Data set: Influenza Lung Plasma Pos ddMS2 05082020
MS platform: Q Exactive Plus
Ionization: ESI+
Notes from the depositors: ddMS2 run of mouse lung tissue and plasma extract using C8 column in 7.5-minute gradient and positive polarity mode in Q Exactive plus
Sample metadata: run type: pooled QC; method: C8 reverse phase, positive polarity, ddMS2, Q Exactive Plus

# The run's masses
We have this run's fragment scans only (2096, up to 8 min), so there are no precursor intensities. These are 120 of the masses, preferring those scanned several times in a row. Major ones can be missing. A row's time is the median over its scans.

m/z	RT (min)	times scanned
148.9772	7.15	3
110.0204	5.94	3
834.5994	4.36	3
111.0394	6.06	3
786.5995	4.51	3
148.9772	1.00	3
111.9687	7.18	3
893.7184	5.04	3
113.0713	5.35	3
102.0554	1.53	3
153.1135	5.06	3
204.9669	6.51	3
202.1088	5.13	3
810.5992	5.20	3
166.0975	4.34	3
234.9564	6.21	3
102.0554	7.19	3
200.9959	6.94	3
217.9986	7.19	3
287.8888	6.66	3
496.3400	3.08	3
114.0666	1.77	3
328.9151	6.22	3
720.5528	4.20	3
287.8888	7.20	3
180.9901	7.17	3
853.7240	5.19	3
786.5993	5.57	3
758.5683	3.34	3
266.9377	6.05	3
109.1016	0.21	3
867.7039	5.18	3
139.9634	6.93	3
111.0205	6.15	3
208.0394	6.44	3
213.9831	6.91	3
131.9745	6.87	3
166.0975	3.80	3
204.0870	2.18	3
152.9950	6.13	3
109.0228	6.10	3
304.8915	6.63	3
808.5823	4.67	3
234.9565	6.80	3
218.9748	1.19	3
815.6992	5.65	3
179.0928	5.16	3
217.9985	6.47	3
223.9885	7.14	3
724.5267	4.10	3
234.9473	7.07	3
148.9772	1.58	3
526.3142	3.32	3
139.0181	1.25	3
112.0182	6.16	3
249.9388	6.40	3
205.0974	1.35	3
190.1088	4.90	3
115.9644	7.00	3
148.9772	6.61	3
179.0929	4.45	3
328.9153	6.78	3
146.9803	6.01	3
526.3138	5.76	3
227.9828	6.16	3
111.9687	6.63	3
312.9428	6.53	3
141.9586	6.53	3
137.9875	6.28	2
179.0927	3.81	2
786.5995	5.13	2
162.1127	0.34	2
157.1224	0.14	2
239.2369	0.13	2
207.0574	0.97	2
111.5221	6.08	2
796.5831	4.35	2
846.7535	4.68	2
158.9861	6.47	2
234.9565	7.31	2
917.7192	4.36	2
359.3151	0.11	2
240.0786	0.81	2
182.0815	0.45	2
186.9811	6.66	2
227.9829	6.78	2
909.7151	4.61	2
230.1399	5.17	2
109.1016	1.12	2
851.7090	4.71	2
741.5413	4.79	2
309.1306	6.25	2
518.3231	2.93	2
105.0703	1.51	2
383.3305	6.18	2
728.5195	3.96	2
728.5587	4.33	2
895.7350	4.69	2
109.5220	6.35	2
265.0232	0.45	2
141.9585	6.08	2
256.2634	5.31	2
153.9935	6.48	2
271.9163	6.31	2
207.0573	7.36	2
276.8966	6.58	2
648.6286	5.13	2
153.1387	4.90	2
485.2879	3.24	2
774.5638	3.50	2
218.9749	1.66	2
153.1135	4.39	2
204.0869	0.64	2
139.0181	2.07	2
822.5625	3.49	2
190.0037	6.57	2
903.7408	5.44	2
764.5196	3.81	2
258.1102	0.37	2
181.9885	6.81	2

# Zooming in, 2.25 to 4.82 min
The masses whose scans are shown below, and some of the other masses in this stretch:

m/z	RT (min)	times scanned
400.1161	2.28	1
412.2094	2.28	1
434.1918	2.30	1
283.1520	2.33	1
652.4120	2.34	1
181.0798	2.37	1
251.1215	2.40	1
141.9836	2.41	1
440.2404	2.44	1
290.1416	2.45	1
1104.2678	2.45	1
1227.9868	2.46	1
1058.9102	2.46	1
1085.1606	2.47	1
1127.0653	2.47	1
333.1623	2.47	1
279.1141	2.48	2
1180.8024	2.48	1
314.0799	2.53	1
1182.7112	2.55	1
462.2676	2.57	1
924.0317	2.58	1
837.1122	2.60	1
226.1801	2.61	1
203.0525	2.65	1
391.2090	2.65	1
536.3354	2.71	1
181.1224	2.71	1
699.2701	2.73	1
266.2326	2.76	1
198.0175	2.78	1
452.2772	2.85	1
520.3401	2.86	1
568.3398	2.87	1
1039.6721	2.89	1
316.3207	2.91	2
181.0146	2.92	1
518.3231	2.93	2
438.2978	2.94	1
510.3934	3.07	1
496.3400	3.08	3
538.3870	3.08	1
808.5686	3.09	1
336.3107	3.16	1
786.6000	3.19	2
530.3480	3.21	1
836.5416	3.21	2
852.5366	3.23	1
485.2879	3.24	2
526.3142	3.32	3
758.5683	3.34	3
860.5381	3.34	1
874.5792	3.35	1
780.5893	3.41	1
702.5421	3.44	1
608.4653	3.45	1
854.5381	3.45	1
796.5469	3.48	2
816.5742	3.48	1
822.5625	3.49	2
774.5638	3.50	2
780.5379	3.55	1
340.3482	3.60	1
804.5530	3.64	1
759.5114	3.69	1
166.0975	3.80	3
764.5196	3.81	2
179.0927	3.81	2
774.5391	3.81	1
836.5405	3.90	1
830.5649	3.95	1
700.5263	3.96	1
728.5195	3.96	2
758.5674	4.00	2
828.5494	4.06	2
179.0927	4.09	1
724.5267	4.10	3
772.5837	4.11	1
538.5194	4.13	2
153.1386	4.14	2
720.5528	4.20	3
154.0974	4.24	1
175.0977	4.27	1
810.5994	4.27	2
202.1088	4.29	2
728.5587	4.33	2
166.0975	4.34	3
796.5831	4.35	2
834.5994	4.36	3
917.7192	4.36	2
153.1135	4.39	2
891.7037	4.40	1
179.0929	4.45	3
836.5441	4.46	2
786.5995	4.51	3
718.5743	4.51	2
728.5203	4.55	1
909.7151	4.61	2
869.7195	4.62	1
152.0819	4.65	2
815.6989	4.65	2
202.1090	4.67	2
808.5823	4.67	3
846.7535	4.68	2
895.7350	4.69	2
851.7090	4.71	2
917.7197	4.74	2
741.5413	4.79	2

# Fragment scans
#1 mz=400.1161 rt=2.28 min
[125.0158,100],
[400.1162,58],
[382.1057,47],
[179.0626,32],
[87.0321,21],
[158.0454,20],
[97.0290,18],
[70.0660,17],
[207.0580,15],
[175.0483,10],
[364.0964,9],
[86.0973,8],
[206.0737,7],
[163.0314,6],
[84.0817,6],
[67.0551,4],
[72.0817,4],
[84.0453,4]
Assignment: Best ion formula, uncertain: C18H23ClNO7+.
Candidates for C18H22ClNO7 [M+H]+, with the chance of each: O=C(NC1(c2ccccc2Cl)CCCCC1=O)C1OC(O)C(O)C(O)C1O (in silico), p=0.08; O=C(O)C1OC(NC2(c3ccccc3Cl)CCCCC2=O)C(O)C(O)C1O (in silico), p=0.03; not listed, p=0.89

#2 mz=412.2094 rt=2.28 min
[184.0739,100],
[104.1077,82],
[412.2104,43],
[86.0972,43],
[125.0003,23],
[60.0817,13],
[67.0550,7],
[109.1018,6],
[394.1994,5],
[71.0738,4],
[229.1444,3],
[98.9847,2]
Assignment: A weak lead: LPC 9:1;O, C17H34NO8P, [M+H]+.

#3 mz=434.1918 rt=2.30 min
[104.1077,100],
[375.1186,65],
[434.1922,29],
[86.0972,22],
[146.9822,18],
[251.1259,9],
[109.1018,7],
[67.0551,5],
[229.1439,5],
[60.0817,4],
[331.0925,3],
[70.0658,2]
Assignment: Appears at about the same time as scan 2, and the two masses fit one molecule, C17H34NO8P, as [M+H]+ there and [M+Na]+ here. A weak lead: LPC 9:1;O, C17H34NO8P, [M+Na]+.

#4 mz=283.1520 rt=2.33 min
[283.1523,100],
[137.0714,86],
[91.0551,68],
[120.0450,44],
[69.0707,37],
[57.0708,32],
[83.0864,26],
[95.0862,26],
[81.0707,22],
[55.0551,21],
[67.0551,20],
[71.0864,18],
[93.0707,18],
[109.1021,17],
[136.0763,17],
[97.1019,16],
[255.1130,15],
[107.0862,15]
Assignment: Fragments with one fitting formula: 95.0862 C7H11+, 91.0551 C7H7+, 83.0864 C6H11+, 69.0707 C5H9+, 57.0708 C4H9+. No formula scored well. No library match.

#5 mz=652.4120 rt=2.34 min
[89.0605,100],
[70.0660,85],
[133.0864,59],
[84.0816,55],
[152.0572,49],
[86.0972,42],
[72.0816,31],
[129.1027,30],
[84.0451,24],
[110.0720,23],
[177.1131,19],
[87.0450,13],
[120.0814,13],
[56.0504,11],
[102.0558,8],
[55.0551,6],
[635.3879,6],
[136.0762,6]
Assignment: Best ion formula, uncertain: C28H62NO15+.

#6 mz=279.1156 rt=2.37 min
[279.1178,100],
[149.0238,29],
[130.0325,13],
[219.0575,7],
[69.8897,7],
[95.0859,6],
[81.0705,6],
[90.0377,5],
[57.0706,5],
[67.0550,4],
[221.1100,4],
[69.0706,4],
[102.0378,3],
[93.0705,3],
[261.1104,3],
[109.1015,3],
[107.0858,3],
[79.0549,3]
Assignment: Fragments with one fitting formula: 95.0859 C7H11+, 81.0705 C6H9+, 69.0706 C5H9+, 67.0550 C5H7+, 57.0706 C4H9+. No formula scored well. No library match.

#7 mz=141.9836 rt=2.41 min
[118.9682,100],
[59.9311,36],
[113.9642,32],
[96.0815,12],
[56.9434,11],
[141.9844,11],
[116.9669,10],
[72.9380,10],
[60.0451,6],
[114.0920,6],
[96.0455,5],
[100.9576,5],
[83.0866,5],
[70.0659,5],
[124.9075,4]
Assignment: Reads as inorganic or metal-containing ion.

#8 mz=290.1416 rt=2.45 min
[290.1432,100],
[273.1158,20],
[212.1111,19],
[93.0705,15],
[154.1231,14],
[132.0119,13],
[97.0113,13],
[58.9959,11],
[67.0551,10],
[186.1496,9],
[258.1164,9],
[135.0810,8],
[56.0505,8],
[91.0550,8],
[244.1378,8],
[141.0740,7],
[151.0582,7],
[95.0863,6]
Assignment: Mass differences fit NH3 to 273.1158, CH4O to 258.1164, CH2O2 to 244.1378. Assigned product ions: 212.1111 C11H18NOS+, 154.1231 C9H16NO+, 132.0119 C4H6NO2S+, 97.0113 C5H5S+, 93.0705 C7H9+, 58.9959 C2H3S+. Ion C13H24NO4S+, likely [M+H]+ of C13H23NO4S; structure open. Class: Carboxylic acids and derivatives.
Candidates for C13H23NO4S [M+H]+, with the chance of each: COC(=O)CCCCCCCC1NC(C(=O)O)CS1 (in silico), p=0.19; not listed, p=0.81

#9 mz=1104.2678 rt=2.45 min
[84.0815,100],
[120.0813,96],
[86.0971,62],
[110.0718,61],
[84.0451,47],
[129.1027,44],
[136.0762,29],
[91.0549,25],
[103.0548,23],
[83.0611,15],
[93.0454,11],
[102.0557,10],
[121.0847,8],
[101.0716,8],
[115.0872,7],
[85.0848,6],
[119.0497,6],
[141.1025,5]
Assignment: Fragments with one fitting formula: 120.0813 C8H10N+, 110.0718 C5H8N3+, 86.0971 C5H12N+, 84.0815 C5H10N+, 84.0451 C4H6NO+. No formula scored well. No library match.

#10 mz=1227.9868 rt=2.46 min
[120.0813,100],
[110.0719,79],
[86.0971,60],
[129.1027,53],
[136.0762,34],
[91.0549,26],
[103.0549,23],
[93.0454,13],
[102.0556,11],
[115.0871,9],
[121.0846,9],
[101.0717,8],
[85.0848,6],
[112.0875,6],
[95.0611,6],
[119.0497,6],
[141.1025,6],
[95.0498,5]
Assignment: Fragments with one fitting formula: 136.0762 C8H10NO+, 129.1027 C6H13N2O+, 120.0813 C8H10N+, 110.0719 C5H8N3+, 86.0971 C5H12N+. No formula scored well. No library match.

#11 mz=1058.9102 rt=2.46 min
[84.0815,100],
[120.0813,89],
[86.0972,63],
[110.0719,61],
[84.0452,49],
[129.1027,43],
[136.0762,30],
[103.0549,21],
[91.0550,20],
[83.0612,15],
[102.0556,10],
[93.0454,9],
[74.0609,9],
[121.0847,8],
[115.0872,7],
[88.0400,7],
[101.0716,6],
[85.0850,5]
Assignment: Fragments with one fitting formula: 120.0813 C8H10N+, 110.0719 C5H8N3+, 86.0972 C5H12N+, 84.0815 C5H10N+, 84.0452 C4H6NO+. No formula scored well. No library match.

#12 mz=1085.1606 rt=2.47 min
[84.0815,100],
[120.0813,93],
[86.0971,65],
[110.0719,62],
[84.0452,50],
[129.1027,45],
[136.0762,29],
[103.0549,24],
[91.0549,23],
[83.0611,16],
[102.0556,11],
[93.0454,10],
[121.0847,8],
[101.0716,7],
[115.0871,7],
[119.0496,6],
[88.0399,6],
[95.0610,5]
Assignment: Fragments with one fitting formula: 120.0813 C8H10N+, 110.0719 C5H8N3+, 86.0971 C5H12N+, 84.0815 C5H10N+, 84.0452 C4H6NO+. No formula scored well. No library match.

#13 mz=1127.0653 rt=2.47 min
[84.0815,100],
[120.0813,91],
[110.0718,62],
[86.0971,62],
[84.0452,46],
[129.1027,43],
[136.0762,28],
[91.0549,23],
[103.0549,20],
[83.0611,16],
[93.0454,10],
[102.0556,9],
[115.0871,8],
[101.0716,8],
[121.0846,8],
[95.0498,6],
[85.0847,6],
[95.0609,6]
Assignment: Fragments with one fitting formula: 120.0813 C8H10N+, 110.0718 C5H8N3+, 86.0971 C5H12N+, 84.0815 C5H10N+, 84.0452 C4H6NO+. No formula scored well. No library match.

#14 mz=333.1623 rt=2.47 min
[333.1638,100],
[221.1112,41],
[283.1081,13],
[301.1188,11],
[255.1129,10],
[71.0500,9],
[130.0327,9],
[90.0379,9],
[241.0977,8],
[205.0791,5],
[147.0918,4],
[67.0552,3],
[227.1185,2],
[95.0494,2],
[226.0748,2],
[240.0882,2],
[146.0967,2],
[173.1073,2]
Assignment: Fragments with one fitting formula: 71.0500 C4H7O+, 67.0552 C5H7+. No formula scored well. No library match.

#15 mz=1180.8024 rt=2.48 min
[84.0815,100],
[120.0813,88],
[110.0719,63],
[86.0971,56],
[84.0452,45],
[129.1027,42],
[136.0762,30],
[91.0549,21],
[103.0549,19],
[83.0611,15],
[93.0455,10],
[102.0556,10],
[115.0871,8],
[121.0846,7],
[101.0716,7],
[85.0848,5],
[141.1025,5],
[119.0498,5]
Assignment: Fragments with one fitting formula: 120.0813 C8H10N+, 110.0719 C5H8N3+, 86.0971 C5H12N+, 84.0815 C5H10N+, 84.0452 C4H6NO+. No formula scored well. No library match.

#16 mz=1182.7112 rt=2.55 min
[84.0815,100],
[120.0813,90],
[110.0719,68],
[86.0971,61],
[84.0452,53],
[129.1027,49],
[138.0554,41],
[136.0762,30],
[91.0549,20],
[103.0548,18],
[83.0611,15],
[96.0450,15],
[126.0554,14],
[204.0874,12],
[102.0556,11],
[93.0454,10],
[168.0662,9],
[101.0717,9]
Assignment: Fragments with one fitting formula: 120.0813 C8H10N+, 110.0719 C5H8N3+, 86.0971 C5H12N+, 84.0815 C5H10N+, 84.0452 C4H6NO+. No formula scored well. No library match.

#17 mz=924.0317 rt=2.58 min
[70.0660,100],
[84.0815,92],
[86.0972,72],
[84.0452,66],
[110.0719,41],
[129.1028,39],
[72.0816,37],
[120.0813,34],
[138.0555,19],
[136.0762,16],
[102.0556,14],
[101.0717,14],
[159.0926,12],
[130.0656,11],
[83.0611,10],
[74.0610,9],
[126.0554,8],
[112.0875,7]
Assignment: Fragments with one fitting formula: 110.0719 C5H8N3+, 86.0972 C5H12N+, 84.0815 C5H10N+, 84.0452 C4H6NO+, 70.0660 C4H8N+. No formula scored well. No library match.

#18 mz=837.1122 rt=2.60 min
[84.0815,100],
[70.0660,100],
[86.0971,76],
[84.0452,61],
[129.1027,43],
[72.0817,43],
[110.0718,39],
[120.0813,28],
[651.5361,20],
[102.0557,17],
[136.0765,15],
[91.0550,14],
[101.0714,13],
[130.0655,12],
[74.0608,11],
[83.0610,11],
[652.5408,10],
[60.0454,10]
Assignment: Fragments with one fitting formula: 86.0971 C5H12N+, 84.0815 C5H10N+, 84.0452 C4H6NO+, 72.0817 C4H10N+, 70.0660 C4H8N+. No formula scored well. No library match.

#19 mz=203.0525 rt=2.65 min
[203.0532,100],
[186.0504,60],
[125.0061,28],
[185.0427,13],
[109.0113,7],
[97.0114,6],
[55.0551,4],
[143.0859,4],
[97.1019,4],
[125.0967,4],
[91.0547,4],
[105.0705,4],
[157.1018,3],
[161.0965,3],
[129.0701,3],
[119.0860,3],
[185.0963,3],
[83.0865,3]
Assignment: Mass differences fit H2O to 185.0427, C6H6 to 125.0061. Assigned ions: 185.0427 C12H9S+, 125.0061 C6H5OS+. Tentatively Diphenylsulfoxide, [O-][S+](c1ccccc1)c1ccccc1 (C12H10OS, [M+H]+).
Candidates for C12H10OS [M+H]+, with the chance of each: Diphenylsulfoxide, [O-][S+](c1ccccc1)c1ccccc1, p=0.62; not listed, p=0.38

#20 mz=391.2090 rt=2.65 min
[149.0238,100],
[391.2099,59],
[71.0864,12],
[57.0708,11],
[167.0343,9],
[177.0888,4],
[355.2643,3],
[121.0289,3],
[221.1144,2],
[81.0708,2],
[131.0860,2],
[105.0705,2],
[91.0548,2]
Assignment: Ion C20H32NaO6+, likely [M+Na]+ of C20H32O6; structure open. A better scan would help confirm this.

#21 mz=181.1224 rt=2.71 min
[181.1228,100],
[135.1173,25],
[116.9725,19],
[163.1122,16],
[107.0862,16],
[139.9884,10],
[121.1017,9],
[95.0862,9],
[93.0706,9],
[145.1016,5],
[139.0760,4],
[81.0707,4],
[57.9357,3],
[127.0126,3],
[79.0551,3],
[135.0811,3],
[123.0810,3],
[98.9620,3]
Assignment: Mass differences fit H2O to 163.1122, 2 H2O to 145.1016, CH2O2 to 135.1173, C2H4O2 to 121.1017. [M+H]+ of C11H16O2, probably Dihydroactinidiolide, CC1(C)CCCC2(C)OC(=O)C=C12.
Candidates for C11H16O2 [M+H]+, with the chance of each: Dihydroactinidiolide, CC1(C)CCCC2(C)OC(=O)C=C12, p=0.88; not listed, p=0.12

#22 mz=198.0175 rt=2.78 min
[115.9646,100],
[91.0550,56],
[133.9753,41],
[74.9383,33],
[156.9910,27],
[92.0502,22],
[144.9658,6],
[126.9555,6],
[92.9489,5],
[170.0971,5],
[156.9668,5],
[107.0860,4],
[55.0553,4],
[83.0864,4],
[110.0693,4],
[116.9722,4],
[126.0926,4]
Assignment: No formula scored well. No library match.

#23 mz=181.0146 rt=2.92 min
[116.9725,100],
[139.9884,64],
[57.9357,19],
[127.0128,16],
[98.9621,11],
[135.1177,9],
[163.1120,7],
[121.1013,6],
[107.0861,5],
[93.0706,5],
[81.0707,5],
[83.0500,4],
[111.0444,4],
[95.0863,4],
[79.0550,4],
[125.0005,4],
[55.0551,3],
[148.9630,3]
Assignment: Reads as inorganic or metal-containing ion.

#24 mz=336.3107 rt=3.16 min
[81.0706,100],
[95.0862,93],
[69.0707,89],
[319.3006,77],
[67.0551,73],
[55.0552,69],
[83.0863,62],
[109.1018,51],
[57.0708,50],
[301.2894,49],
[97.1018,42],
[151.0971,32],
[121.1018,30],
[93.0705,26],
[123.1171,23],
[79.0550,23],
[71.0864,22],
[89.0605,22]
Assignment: Ion C18H42NO4+, likely [M+NH4]+ of C18H38O4; structure open.

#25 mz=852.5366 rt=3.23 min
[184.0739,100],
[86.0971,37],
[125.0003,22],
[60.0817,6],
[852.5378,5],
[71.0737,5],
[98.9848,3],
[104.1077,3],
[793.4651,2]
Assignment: Fragments with one fitting formula: 86.0971 C5H12N+, 60.0817 C3H10N+. No formula scored well. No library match.

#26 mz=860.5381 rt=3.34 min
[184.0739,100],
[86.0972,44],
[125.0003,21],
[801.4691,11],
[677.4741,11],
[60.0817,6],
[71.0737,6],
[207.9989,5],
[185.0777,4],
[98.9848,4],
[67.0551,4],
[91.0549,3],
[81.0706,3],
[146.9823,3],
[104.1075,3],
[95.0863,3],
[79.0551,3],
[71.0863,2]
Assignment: Mass differences fit C3H9N to 801.4691. Fragments with one fitting formula: 86.0972 C5H12N+, 60.0817 C3H10N+. No formula scored well. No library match.

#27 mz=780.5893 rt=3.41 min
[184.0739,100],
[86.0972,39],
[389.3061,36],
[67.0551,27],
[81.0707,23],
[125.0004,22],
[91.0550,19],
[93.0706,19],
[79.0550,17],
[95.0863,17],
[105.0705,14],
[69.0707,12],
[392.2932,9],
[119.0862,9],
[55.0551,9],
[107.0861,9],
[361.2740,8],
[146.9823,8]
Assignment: Peaks explained: 184.0739 C5H15NO4P+, 86.0972 C5H12N+. Ion C45H83NO7P+, likely [M+H]+ of C45H82NO7P; structure open. Class: Glycerophospholipids.

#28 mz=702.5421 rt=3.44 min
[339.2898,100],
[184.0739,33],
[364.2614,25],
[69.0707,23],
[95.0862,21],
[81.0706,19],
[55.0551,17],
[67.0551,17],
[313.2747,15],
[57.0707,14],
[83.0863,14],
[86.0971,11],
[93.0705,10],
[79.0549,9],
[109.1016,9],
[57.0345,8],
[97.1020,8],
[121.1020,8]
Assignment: Assigned ions: 184.0739 C5H15NO4P+, 95.0862 C7H11+, 81.0706 C6H9+, 69.0707 C5H9+, 67.0551 C5H7+, 55.0551 C4H7+. Ion formula C39H77NO7P+; adduct and structure open. Class: Glycerophospholipids.

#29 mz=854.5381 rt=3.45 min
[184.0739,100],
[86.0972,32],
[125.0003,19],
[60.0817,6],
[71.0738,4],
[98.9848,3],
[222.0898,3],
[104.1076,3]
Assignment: Fragments with one fitting formula: 86.0972 C5H12N+, 60.0817 C3H10N+. No formula scored well. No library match.

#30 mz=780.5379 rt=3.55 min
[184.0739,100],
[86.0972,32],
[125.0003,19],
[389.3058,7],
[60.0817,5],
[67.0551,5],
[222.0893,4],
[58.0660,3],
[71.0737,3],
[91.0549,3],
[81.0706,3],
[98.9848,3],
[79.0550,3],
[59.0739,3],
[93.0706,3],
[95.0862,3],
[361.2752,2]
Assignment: Fragments with one fitting formula: 86.0972 C5H12N+, 60.0817 C3H10N+. No formula scored well. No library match.

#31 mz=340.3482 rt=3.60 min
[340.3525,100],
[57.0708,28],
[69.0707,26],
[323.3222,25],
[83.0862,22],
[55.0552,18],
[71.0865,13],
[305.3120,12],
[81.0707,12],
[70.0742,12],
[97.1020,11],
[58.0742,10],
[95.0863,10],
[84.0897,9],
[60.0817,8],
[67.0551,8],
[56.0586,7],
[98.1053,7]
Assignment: Mass differences fit H2O + NH3 to 305.3120. Fragments with one fitting formula: 83.0862 C6H11+, 71.0865 C5H11+, 69.0707 C5H9+, 57.0708 C4H9+, 55.0552 C4H7+. No formula scored well. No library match.

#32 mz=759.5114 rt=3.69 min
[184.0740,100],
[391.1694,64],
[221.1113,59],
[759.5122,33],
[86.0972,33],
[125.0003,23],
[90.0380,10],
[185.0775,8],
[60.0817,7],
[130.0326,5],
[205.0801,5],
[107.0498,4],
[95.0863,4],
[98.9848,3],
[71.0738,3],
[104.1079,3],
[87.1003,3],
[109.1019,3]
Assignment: Fragments with one fitting formula: 86.0972 C5H12N+, 60.0817 C3H10N+. No formula scored well. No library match.

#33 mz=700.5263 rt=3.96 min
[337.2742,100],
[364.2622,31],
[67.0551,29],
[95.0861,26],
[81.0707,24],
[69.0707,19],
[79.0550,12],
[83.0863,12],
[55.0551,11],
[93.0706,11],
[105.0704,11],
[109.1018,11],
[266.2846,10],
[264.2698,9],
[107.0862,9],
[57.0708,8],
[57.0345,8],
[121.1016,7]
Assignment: Assigned ions: 364.2622 C18H39NO4P+, 95.0861 C7H11+, 67.0551 C5H7+. Ion formula C39H75NO7P+; adduct and structure open. Class: Glycerophospholipids.

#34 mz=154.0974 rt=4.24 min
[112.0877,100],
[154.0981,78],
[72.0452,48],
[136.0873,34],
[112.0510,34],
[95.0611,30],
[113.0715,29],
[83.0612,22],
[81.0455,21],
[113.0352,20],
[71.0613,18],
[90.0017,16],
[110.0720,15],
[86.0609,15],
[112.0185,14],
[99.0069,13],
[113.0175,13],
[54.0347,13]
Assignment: Mass differences fit H2O to 136.0873, C2H2O to 112.0877, C3H6 to 112.0510. Assigned product ions: 136.0873 C7H10N3+, 112.0877 C5H10N3+, 72.0452 C3H6NO+. Tentatively N-Acetylhistamine, CC(=O)NCCc1c[nH]cn1 (C7H11N3O, [M+H]+).
Candidates for C7H11N3O [M+H]+, with the chance of each: N-Acetylhistamine, CC(=O)NCCc1c[nH]cn1, p=0.60; not listed, p=0.40

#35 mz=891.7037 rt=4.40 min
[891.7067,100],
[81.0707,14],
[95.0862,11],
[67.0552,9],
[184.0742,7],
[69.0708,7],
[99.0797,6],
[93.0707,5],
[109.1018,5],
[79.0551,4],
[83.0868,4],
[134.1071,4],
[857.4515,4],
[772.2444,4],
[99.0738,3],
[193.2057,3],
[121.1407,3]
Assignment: Fragments with one fitting formula: 95.0862 C7H11+, 93.0707 C7H9+, 81.0707 C6H9+, 69.0708 C5H9+, 67.0552 C5H7+. No formula scored well. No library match.

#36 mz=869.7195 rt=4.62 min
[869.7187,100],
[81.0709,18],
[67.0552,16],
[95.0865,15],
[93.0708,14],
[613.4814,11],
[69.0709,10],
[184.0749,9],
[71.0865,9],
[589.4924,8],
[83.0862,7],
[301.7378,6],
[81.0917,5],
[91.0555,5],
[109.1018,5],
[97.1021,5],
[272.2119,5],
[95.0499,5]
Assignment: Fragments with one fitting formula: 95.0865 C7H11+, 93.0708 C7H9+, 81.0709 C6H9+, 69.0709 C5H9+, 67.0552 C5H7+. No formula scored well. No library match.

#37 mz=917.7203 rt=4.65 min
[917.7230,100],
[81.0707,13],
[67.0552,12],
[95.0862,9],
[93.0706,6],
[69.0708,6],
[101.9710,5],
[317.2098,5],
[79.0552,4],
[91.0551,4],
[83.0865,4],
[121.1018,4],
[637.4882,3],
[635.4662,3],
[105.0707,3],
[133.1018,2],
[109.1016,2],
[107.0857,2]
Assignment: Fragment formulas: 95.0862 C7H11+, 81.0707 C6H9+, 67.0552 C5H7+. Best ion formula, uncertain: C57H98NaO7+.

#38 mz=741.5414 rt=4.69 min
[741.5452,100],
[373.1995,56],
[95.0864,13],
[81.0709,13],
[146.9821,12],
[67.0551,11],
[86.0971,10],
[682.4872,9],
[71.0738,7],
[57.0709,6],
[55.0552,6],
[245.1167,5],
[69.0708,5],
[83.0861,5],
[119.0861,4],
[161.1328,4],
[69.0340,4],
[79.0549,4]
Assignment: Fragments with one fitting formula: 95.0864 C7H11+, 86.0971 C5H12N+, 81.0709 C6H9+, 67.0551 C5H7+, 57.0709 C4H9+. No formula scored well. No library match.

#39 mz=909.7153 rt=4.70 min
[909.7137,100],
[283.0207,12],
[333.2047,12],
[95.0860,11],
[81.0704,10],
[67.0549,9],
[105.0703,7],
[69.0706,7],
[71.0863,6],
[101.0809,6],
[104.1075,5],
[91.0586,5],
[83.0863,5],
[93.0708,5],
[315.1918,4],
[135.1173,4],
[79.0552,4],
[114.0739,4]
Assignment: Fragments with one fitting formula: 105.0703 C8H9+, 95.0860 C7H11+, 81.0704 C6H9+, 69.0706 C5H9+, 67.0549 C5H7+. No formula scored well. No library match.

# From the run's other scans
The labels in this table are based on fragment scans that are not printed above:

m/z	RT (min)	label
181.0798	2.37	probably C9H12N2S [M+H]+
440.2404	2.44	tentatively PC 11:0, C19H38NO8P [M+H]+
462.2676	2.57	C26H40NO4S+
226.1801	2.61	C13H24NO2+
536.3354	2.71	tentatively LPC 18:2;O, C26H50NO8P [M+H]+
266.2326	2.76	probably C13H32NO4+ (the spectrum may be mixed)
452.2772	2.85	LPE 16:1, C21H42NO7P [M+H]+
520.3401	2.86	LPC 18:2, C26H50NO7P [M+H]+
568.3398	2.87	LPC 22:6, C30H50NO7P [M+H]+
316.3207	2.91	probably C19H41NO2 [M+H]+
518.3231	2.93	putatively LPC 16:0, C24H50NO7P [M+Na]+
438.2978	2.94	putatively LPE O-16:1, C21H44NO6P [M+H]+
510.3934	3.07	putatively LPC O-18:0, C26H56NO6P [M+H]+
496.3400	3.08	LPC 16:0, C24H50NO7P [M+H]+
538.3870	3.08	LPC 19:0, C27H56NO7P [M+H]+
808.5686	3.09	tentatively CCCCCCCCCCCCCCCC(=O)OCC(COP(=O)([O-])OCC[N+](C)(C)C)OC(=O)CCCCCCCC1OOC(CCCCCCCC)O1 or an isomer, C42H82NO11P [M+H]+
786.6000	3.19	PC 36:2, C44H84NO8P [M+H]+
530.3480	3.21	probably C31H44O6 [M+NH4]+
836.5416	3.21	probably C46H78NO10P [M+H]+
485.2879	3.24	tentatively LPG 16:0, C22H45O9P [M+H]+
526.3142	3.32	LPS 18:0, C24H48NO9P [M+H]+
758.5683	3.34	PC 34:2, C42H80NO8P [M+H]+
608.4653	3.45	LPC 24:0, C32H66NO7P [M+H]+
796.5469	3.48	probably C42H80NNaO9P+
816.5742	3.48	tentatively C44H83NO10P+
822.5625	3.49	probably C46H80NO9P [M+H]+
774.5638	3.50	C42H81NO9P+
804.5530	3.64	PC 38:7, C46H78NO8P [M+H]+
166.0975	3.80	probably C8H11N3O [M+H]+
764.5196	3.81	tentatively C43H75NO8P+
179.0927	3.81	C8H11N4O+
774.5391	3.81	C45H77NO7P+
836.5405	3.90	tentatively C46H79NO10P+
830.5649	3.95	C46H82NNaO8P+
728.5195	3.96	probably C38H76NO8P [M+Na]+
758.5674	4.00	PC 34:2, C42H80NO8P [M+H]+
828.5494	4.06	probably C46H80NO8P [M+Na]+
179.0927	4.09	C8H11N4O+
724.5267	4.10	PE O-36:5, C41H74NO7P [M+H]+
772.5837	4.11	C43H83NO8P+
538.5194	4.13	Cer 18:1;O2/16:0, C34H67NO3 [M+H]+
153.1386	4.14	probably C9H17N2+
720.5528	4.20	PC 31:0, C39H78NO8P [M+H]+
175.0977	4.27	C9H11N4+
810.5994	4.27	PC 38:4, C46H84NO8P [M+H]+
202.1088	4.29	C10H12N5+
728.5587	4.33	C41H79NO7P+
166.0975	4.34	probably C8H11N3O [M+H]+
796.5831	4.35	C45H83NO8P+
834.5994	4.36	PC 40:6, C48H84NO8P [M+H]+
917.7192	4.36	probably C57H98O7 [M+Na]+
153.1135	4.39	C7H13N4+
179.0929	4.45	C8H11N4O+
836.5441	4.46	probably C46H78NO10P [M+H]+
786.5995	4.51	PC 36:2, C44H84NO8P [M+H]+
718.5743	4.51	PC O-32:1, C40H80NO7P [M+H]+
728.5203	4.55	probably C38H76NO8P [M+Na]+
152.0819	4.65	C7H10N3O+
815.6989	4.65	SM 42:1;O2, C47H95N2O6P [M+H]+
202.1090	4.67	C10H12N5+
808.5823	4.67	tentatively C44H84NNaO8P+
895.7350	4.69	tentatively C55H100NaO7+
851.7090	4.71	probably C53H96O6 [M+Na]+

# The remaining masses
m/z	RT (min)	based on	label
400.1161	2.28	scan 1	tentatively C18H23ClNO7+
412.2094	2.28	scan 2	tentatively LPC 9:1;O, C17H34NO8P [M+H]+
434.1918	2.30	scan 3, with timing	probably [M+Na]+ of the molecule that gives 412.2094 (tentatively LPC 9:1;O)
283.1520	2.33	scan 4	unknown
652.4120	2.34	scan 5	tentatively C28H62NO15+
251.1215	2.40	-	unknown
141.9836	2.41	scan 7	probably an inorganic or metal-containing ion
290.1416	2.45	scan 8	probably C13H23NO4S [M+H]+
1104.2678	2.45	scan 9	unknown
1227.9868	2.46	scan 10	unknown
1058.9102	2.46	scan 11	unknown
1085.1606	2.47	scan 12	unknown
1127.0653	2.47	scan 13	unknown
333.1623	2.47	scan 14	unknown
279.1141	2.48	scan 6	unknown
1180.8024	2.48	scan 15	unknown
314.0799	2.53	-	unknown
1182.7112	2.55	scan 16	unknown
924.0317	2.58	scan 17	unknown
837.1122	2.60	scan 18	unknown
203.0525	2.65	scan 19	tentatively Diphenylsulfoxide, C12H10OS [M+H]+, usually a lab contaminant
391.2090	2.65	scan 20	probably C20H32O6 [M+Na]+
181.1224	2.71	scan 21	likely Dihydroactinidiolide, C11H16O2 [M+H]+
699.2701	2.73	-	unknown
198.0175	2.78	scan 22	unknown
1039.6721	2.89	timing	probably [2M+H]+ of the molecule that gives 520.3401 (LPC 18:2)
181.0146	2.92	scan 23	probably an inorganic or metal-containing ion
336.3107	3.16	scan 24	probably C18H38O4 [M+NH4]+
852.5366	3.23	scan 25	unknown
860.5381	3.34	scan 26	unknown
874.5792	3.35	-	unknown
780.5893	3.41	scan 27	probably C45H82NO7P [M+H]+
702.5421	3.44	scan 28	C39H77NO7P+
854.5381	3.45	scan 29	unknown
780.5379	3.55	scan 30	unknown
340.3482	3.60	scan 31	unknown
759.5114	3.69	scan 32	unknown
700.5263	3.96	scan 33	C39H75NO7P+
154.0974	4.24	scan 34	tentatively N-Acetylhistamine, C7H11N3O [M+H]+
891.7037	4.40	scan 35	unknown
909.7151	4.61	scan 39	unknown
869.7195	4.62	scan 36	unknown
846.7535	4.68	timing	probably [M+NH4]+ of the molecule that gives 851.7090 (C53H96O6)
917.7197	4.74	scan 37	tentatively C57H98NaO7+
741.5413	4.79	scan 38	unknown

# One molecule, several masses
- At 2.28 min, 2 masses probably come from one molecule, tentatively LPC 9:1;O (C17H34NO8P): 412.2094 [M+H]+ and 434.1918 [M+Na]+.
- At 2.86 min, 2 masses probably come from one molecule, LPC 18:2 (C26H50NO7P): 520.3401 [M+H]+ and 1039.6721 [2M+H]+.
- At 4.71 min, 2 masses probably come from one molecule, C53H96O6: 851.7090 [M+Na]+ and 846.7535 [M+NH4]+.